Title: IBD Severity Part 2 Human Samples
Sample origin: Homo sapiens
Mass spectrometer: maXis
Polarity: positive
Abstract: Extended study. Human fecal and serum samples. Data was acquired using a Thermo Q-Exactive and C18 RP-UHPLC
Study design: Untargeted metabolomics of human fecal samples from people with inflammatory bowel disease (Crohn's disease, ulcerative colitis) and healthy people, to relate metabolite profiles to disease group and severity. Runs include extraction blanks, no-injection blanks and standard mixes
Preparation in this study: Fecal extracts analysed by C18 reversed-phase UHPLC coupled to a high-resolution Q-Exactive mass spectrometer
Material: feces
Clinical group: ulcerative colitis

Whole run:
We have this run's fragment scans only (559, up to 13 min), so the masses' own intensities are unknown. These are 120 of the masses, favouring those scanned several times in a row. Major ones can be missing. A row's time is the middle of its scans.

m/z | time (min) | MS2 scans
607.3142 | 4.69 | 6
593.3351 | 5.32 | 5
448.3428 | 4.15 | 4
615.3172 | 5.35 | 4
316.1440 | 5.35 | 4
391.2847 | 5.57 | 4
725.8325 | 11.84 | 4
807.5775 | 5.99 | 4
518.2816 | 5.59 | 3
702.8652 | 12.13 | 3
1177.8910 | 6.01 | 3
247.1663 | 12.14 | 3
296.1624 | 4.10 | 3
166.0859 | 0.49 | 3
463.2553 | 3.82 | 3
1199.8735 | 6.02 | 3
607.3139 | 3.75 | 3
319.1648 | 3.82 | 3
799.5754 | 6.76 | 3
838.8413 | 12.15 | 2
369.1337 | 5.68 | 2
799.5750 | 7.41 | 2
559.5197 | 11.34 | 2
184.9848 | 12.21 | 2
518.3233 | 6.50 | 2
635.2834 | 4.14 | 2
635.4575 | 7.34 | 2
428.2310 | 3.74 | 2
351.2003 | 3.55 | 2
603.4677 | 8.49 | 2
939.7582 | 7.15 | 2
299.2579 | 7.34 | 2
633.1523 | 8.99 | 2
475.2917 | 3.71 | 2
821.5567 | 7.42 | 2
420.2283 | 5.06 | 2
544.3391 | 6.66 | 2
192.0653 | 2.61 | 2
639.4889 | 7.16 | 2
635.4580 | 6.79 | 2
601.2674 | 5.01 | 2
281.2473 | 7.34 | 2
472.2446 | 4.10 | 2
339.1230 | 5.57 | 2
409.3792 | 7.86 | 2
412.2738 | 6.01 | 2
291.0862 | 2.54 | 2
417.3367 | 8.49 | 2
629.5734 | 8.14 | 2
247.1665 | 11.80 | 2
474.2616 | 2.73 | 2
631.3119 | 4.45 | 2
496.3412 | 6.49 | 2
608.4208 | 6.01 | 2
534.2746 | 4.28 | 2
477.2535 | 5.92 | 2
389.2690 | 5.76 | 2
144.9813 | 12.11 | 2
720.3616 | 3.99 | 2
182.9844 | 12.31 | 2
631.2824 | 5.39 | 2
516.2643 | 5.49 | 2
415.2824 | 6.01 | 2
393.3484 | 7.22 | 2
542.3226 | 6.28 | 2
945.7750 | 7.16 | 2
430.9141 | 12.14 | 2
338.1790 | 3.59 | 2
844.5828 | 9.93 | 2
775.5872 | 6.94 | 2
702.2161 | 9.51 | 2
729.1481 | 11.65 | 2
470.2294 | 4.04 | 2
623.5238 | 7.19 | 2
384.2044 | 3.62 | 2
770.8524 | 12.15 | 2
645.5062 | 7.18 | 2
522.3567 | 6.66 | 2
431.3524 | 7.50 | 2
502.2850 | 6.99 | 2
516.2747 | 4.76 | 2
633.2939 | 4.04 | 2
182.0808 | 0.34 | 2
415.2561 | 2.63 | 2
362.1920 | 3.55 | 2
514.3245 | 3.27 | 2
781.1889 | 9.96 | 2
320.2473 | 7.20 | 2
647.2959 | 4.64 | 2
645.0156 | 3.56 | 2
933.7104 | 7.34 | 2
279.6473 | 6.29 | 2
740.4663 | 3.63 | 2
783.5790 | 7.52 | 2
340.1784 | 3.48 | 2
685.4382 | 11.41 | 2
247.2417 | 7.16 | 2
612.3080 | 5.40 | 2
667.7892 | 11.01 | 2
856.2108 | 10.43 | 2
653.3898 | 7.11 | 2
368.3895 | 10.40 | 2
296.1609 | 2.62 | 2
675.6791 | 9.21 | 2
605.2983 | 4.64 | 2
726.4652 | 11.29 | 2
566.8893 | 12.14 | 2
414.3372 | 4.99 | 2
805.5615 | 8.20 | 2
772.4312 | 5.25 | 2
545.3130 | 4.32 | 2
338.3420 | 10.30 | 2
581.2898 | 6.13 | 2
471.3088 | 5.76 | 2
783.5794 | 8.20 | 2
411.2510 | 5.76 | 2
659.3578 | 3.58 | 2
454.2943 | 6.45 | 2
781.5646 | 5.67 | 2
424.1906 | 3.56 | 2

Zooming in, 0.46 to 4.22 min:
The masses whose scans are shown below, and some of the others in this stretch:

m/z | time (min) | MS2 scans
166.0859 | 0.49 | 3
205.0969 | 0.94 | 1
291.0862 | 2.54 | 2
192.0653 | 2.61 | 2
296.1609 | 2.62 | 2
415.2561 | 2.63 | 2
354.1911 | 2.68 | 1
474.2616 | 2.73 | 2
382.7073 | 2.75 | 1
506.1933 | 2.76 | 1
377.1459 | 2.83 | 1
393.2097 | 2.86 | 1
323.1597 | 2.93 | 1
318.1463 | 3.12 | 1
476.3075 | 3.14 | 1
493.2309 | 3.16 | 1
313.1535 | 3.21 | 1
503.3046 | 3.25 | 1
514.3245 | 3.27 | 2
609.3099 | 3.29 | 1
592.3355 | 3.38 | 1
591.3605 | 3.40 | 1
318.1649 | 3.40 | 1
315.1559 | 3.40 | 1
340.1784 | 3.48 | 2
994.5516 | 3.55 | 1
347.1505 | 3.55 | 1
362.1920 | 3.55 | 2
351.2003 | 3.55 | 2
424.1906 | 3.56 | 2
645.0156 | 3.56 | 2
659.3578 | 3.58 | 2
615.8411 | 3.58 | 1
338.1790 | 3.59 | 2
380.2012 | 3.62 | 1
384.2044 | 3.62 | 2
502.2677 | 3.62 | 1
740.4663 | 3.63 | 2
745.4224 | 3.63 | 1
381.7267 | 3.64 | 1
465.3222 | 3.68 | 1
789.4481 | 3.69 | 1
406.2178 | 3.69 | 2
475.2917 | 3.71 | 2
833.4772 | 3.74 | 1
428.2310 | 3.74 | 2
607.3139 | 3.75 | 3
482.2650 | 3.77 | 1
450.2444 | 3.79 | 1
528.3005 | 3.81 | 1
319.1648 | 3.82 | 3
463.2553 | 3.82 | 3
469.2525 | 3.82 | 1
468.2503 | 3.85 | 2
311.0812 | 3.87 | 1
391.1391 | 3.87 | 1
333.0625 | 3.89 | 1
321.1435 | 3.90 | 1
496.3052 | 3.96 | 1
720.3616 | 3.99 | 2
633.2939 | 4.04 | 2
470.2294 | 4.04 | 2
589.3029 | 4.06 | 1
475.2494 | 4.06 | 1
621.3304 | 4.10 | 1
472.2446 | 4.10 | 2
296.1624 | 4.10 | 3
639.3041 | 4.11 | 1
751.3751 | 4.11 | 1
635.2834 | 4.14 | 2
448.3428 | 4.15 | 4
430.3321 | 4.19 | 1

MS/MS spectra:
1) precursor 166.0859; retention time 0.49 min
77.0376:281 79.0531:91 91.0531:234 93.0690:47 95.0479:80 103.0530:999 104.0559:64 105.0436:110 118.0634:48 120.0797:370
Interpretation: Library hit: Phenylalanine; C9H11NO2; [M+H]+; NC(Cc1ccccc1)C(=O)O. Class: Organic acids and derivatives > Carboxylic acids and derivatives.

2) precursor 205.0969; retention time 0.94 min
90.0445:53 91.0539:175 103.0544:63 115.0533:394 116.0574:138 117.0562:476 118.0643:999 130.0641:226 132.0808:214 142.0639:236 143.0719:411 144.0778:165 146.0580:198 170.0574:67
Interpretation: [M+H]+, C11H12N2O2, NC(Cc1c[nH]c2ccccc12)C(=O)O, Tryptophan [level 2]. Belongs to Organoheterocyclic compounds / Indoles and derivatives.

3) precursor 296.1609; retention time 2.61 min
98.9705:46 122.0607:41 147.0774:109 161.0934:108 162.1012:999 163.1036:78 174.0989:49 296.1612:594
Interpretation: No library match. Formula candidates: C14H22N3O4+ 0.46.

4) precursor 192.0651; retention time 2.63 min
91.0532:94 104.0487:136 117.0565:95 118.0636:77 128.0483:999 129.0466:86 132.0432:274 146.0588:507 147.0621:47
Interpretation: Level 2: (2-oxo-2,3-dihydro-1H-indol-3-yl)acetic acid | C10H9NO3 | [M+H]+ | O=C(O)CC1C(=O)Nc2ccccc21 Could also be 2-oxo-1,2,3,4-tetrahydroquinoline-4-carboxylic acid (O=C1CC(C(=O)O)c2ccccc2N1). Class: Organoheterocyclic compounds / Indoles and derivatives.

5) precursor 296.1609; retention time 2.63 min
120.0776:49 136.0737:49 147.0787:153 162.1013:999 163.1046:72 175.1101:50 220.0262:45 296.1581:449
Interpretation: C14H22N3O4+; most likely C14H21N3O4 as [M+H]+. No structure assigned. (p = 0.76).
Chance of each structure for C14H21N3O4 [M+H]+:
Cc1cc2nc(N)n(CC(O)C(O)C(O)CO)c2cc1C (in silico): 0.19
other: 0.81

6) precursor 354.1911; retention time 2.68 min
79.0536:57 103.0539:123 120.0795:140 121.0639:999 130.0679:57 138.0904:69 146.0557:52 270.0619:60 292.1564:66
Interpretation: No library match. Formula candidates: C18H28NO6+ 0.55. By mass alone: 120.0795 C8H10N+, 103.0539 C8H7+, 79.0536 C6H7+.

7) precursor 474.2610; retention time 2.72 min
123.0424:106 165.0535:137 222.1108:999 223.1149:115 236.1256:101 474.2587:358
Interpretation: [M+H]+ of C25H35N3O6, probably Di-dihydrocaffeoyl spermidine, O=C(CCc1ccc(O)c(O)c1)NCCCCNCCCNC(=O)CCc1ccc(O)c(O)c1. (p = 0.79). Class: Phenols.
Chance of each structure for C25H35N3O6 [M+H]+:
Di-dihydrocaffeoyl spermidine, O=C(CCc1ccc(O)c(O)c1)NCCCCNCCCNC(=O)CCc1ccc(O)c(O)c1: 0.79
NCCCCN(CCCNC(=O)CCc1ccc(O)c(O)c1)C(=O)CCc1ccc(O)c(O)c1: 0.06
NCCCNCCCCN(C(=O)CCc1ccc(O)c(O)c1)C(=O)CCc1ccc(O)c(O)c1: 0.03
NCCCN(CCCCNC(=O)CCc1ccc(O)c(O)c1)C(=O)CCc1ccc(O)c(O)c1: 0.03
other: 0.09

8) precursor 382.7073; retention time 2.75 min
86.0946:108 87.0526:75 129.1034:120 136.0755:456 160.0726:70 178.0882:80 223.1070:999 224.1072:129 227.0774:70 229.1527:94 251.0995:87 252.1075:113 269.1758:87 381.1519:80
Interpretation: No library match. Formula: undetermined. By mass alone: 136.0755 C8H10NO+, 86.0946 C5H12N+.

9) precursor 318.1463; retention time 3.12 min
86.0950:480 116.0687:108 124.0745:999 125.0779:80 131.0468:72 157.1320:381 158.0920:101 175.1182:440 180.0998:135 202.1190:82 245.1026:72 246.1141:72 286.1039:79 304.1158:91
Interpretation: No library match. Formula candidates: C16H20N3O4+ 0.17. By mass alone: 116.0687 C5H10NO2+, 86.0950 C5H12N+.

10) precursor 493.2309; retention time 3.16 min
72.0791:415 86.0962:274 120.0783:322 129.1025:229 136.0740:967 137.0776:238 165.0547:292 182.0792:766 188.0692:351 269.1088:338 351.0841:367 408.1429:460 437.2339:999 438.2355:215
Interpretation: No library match. Formula: undetermined. By mass alone: 86.0962 C5H12N+, 72.0791 C4H10N+.

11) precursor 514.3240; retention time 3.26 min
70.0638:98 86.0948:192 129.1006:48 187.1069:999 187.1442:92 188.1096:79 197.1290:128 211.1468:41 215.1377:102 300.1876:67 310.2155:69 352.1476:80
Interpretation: Best ion formula, uncertain: C24H44N5O7+. (p = 0.67)

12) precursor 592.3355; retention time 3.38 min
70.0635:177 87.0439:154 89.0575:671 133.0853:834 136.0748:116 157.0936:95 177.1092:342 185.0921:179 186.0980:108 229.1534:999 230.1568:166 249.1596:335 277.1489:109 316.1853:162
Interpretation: Best ion formula, uncertain: C29H46N5O8+. This scan alone may not settle the call. (p = 0.60)

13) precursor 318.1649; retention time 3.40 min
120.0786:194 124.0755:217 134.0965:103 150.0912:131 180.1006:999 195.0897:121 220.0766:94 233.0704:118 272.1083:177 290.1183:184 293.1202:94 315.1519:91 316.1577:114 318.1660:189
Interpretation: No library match. Formula: undetermined. By mass alone: 150.0912 C9H12NO+, 134.0965 C9H12N+, 124.0755 C7H10NO+.

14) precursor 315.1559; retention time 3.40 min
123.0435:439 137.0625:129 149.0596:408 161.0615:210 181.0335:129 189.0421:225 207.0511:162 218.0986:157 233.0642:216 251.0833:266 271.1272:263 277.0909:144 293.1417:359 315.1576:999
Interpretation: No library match. Formula: undetermined. By mass alone: 123.0435 C7H7O2+.

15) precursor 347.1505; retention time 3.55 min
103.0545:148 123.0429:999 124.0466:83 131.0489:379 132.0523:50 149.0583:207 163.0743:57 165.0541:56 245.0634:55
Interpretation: Tentatively Hirsutanonol, O=C(CCc1ccc(O)c(O)c1)CC(O)CCc1ccc(O)c(O)c1 or a related isomer (C19H22O6, [M+H]+). (p = 0.51). Class: Diarylheptanoids.
Chance of each structure for C19H22O6 [M+H]+:
Hirsutanonol, O=C(CCc1ccc(O)c(O)c1)CC(O)CCc1ccc(O)c(O)c1: 0.38
1,7-bis(3,4-dihydroxyphenyl)-6-hydroxyheptan-3-one, O=C(CCc1ccc(O)c(O)c1)CCC(O)Cc1ccc(O)c(O)c1: 0.10
other: 0.52

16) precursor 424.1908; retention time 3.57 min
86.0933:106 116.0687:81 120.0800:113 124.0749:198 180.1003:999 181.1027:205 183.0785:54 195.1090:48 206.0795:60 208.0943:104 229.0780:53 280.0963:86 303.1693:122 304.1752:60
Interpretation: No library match. Formula candidates: C20H30N3O5S+ 0.12. By mass alone: 120.0800 C8H10N+, 116.0687 C5H10NO2+.

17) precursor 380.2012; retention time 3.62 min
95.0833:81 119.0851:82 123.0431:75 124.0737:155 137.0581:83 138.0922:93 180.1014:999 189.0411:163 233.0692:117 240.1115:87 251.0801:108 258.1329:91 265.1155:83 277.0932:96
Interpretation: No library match. Formula: undetermined. By mass alone: 119.0851 C9H11+.

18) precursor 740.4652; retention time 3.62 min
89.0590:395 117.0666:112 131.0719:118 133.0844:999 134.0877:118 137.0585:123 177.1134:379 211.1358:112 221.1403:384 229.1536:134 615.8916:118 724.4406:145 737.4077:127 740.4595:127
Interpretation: Best ion formula, uncertain: C32H70NO17+. (p = 0.77)

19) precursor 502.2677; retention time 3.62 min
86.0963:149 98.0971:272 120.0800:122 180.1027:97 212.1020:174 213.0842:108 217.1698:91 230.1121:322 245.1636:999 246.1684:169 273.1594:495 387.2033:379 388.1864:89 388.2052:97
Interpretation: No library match. Formula: undetermined. By mass alone: 120.0800 C8H10N+, 86.0963 C5H12N+.

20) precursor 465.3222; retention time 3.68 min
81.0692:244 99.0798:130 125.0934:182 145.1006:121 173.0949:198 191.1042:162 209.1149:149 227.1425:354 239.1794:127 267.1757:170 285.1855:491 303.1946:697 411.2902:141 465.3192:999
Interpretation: C27H45O6+; most likely C27H44O6 as [M+H]+. No structure assigned. (p = 0.77). Class: Steroids and steroid derivatives.
Chance of each structure for C27H44O6 [M+H]+:
CC(C)(O)CCC(O)C(C)(O)C1CCC2C3=CC(=O)C4CC(O)C(O)CC4(C)C3CCC21C: 0.14
Ecdysone, CC(C(O)CCC(C)(C)O)C1CCC2(O)C3=CC(=O)C4CC(O)C(O)CC4(C)C3CCC12C: 0.05
2-Deoxy-20-hydroxyecdysone, CC(C)(O)CCC(O)C(C)(O)C1CCC2(O)C3=CC(=O)C4CC(O)CCC4(C)C3CCC12C: 0.03
other: 0.78

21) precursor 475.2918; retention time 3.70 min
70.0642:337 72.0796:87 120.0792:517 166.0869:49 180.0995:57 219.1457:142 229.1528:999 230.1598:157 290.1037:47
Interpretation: C25H39N4O5+; most likely C25H38N4O5 as [M+H]+. No structure assigned. (p = 0.95).
Chance of each structure for C25H38N4O5 [M+H]+:
CCC(C)C(NC(=O)C1CCCN1C(=O)C(Cc1ccccc1)NC(=O)C(N)C(C)C)C(=O)O (in silico): 0.12
CC(C)CC(NC(=O)C1CCCN1C(=O)C(Cc1ccccc1)NC(=O)C(N)C(C)C)C(=O)O (in silico): 0.05
other: 0.83

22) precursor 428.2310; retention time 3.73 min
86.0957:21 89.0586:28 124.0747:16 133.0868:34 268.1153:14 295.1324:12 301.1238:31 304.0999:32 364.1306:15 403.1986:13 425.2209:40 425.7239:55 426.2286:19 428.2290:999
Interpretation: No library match. Formula: undetermined. By mass alone: 89.0586 C4H9O2+, 86.0957 C5H12N+.

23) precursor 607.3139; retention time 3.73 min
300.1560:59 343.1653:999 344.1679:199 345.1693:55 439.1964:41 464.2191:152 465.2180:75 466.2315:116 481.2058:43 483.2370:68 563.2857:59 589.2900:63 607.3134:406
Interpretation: C33H43N4O7+; most likely C33H42N4O7 as [M+H]+. No structure assigned. (p = 0.81) Class: Tetrapyrroles and derivatives.

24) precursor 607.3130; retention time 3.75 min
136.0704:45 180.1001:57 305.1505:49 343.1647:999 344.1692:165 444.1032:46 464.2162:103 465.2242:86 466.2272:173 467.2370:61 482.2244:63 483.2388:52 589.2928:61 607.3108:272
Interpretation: C33H43N4O7+; most likely C33H42N4O7 as [M+H]+. No structure assigned. (p = 0.81) Class: Tetrapyrroles and derivatives.

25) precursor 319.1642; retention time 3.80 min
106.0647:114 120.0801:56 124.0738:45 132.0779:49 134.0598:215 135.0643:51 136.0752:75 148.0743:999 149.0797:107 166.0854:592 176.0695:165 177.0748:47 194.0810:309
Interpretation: C17H23N2O4+; most likely C17H22N2O4 as [M+H]+. No structure assigned. (p = 0.87)

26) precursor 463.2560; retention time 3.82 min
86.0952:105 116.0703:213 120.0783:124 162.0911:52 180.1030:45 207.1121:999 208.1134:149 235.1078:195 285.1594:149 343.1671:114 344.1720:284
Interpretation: C23H35N4O6+; most likely C23H34N4O6 as [M+H]+. No structure assigned. (p = 0.78).
Chance of each structure for C23H34N4O6 [M+H]+:
CC(C)CC(NC(=O)C(Cc1ccccc1)NC(=O)C(N)CO)C(=O)N1CCCC1C(=O)O (in silico): 0.05
CCC(C)C(NC(=O)C(Cc1ccccc1)NC(=O)C(N)CO)C(=O)N1CCCC1C(=O)O (in silico): 0.05
other: 0.90

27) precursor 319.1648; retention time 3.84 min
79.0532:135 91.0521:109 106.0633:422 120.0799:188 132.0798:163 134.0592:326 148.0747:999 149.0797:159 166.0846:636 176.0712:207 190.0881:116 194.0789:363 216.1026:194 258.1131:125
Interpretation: C17H23N2O4+; most likely C17H22N2O4 as [M+H]+. No structure assigned. (p = 0.83)

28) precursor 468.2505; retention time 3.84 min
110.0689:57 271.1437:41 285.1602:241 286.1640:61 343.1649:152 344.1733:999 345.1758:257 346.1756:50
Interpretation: Best ion formula, uncertain: C26H34N3O5+. This scan alone may not settle the call. (p = 0.72)

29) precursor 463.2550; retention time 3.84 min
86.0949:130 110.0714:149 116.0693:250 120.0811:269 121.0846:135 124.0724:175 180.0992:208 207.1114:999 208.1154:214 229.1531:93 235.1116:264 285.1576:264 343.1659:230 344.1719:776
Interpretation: C23H35N4O6+; most likely C23H34N4O6 as [M+H]+. No structure assigned. (p = 0.77).
Chance of each structure for C23H34N4O6 [M+H]+:
CC(C)CC(NC(=O)C(Cc1ccccc1)NC(=O)C(N)CO)C(=O)N1CCCC1C(=O)O (in silico): 0.05
CCC(C)C(NC(=O)C(Cc1ccccc1)NC(=O)C(N)CO)C(=O)N1CCCC1C(=O)O (in silico): 0.05
other: 0.90

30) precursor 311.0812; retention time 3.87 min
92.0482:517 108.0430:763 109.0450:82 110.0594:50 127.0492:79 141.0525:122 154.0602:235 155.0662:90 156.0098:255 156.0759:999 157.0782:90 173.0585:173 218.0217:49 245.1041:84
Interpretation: Level 2: Sulfadimethoxine | C12H14N4O4S | [M+H]+ | COc1cc(NS(=O)(=O)c2ccc(N)cc2)nc(OC)n1 Alternative with the same formula: Sulfadoxine (COc1ncnc(NS(=O)(=O)c2ccc(N)cc2)c1OC). Compound class: Benzene and substituted derivatives.

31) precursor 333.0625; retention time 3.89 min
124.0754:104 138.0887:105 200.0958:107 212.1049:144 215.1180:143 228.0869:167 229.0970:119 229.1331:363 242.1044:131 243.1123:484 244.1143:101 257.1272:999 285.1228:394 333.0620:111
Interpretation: Comes out with scan 30, and the two masses fit one molecule, C12H14N4O4S, as [M+H]+ there and [M+Na]+ here. The ion is then C12H14N4NaO4S+.

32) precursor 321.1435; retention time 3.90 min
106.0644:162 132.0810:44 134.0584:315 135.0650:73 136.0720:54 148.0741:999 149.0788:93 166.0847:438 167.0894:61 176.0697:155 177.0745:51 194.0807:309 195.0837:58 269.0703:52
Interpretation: Best ion formula, uncertain: C16H21N2O5+. This spectrum alone may not be enough to confirm it. (p = 0.51)

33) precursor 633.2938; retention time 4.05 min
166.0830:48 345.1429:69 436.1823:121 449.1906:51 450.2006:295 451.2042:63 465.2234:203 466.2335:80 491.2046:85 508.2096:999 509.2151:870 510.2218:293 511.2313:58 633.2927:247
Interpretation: Best ion formula, uncertain: C34H41N4O8+. (p = 0.59)

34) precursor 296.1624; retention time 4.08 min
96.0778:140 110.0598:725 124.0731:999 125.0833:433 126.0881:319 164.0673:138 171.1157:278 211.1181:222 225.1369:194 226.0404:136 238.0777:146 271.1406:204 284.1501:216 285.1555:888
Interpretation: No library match. Formula: undetermined. By mass alone: 171.1157 C13H15+, 110.0598 C6H8NO+.

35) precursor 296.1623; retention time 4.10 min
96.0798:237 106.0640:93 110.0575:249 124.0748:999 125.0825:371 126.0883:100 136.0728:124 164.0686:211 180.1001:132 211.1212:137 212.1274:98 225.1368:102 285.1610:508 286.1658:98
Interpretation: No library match. Formula: undetermined. By mass alone: 106.0640 C7H8N+, 96.0798 C6H10N+.

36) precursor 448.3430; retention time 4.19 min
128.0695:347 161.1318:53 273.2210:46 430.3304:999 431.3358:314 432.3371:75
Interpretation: Ion formula C27H46NO4+; adduct and structure open. (p = 1.00) Class: Steroids and steroid derivatives.

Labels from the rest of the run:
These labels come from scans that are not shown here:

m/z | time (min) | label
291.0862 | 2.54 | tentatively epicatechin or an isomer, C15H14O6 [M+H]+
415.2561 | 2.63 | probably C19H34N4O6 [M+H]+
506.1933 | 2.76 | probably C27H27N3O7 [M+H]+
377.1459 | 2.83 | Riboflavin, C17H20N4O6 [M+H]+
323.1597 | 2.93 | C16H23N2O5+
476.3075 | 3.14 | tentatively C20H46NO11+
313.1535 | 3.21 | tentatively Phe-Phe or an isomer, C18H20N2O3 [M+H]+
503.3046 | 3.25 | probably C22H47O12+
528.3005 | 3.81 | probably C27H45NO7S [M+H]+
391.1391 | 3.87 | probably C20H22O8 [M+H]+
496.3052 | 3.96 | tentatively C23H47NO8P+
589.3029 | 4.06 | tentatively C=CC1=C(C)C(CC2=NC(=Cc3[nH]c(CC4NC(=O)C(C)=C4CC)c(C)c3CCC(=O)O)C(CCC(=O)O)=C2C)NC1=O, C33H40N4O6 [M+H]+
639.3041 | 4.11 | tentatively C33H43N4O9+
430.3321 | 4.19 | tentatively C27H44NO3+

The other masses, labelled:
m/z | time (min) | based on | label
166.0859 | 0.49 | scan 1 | putatively Phenylalanine, C9H11NO2 [M+H]+
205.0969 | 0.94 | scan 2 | putatively Tryptophan, C11H12N2O2 [M+H]+
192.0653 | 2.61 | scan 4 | putatively (2-oxo-2,3-dihydro-1H-indol-3-yl)acetic acid or an isomer, C10H9NO3 [M+H]+
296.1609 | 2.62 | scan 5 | probably C14H21N3O4 [M+H]+
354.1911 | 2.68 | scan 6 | unassigned
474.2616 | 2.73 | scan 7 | likely Di-dihydrocaffeoyl spermidine, C25H35N3O6 [M+H]+
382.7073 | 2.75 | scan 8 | unassigned
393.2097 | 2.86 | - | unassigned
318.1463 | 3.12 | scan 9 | unassigned
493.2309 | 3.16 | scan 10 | unassigned
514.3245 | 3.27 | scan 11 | tentatively C24H44N5O7+
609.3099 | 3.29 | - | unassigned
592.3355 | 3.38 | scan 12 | tentatively C29H46N5O8+
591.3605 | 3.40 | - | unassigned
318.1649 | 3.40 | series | likely a PEG-type polymer or detergent, in a series with steps of C2H4O
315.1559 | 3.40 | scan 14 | unassigned
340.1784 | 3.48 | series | likely a PEG-type polymer or detergent, in a series with steps of C2H4O
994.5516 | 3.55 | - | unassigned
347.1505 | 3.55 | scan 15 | tentatively Hirsutanonol or an isomer, C19H22O6 [M+H]+
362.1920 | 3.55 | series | likely a PEG-type polymer or detergent, in a series with steps of C2H4O
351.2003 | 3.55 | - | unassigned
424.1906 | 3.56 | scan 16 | unassigned
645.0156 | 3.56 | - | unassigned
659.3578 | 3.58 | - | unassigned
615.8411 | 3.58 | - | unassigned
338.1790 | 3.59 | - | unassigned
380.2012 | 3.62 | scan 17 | unassigned
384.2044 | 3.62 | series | likely a PEG-type polymer or detergent, in a series with steps of C2H4O
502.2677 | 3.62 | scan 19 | unassigned
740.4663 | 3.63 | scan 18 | tentatively C32H70NO17+
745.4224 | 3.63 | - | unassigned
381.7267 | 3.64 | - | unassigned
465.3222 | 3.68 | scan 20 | probably C27H44O6 [M+H]+
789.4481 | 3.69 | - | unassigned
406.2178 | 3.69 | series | likely a PEG-type polymer or detergent, in a series with steps of C2H4O
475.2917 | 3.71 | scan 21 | probably C25H38N4O5 [M+H]+
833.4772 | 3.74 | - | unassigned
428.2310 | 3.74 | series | likely a PEG-type polymer or detergent, in a series with steps of C2H4O
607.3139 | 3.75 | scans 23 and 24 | probably C33H42N4O7 [M+H]+
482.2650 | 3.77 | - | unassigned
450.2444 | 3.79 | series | likely a PEG-type polymer or detergent, in a series with steps of C2H4O
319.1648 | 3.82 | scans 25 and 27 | probably C17H22N2O4 [M+H]+
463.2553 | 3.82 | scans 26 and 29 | probably C23H34N4O6 [M+H]+
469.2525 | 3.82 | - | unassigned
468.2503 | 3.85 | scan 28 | tentatively C26H34N3O5+
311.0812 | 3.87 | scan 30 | putatively Sulfadimethoxine or an isomer, C12H14N4O4S [M+H]+, often an added standard
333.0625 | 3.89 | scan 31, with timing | probably [M+Na]+ of the molecule that gives 311.0812 (putatively Sulfadimethoxine or an isomer), often an added standard
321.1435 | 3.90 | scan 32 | tentatively C16H21N2O5+
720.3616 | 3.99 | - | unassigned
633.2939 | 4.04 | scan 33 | tentatively C34H41N4O8+
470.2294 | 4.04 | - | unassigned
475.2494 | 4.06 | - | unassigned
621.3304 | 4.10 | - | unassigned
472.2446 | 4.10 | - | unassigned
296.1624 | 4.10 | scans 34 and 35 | unassigned
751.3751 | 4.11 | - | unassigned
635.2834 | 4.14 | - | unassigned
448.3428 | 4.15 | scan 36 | C27H46NO4+

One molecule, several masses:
- At 3.87 min, 2 masses probably come from one molecule, putatively Sulfadimethoxine or an isomer (C12H14N4O4S), often an added standard: 311.0812 [M+H]+ and 333.0625 [M+Na]+.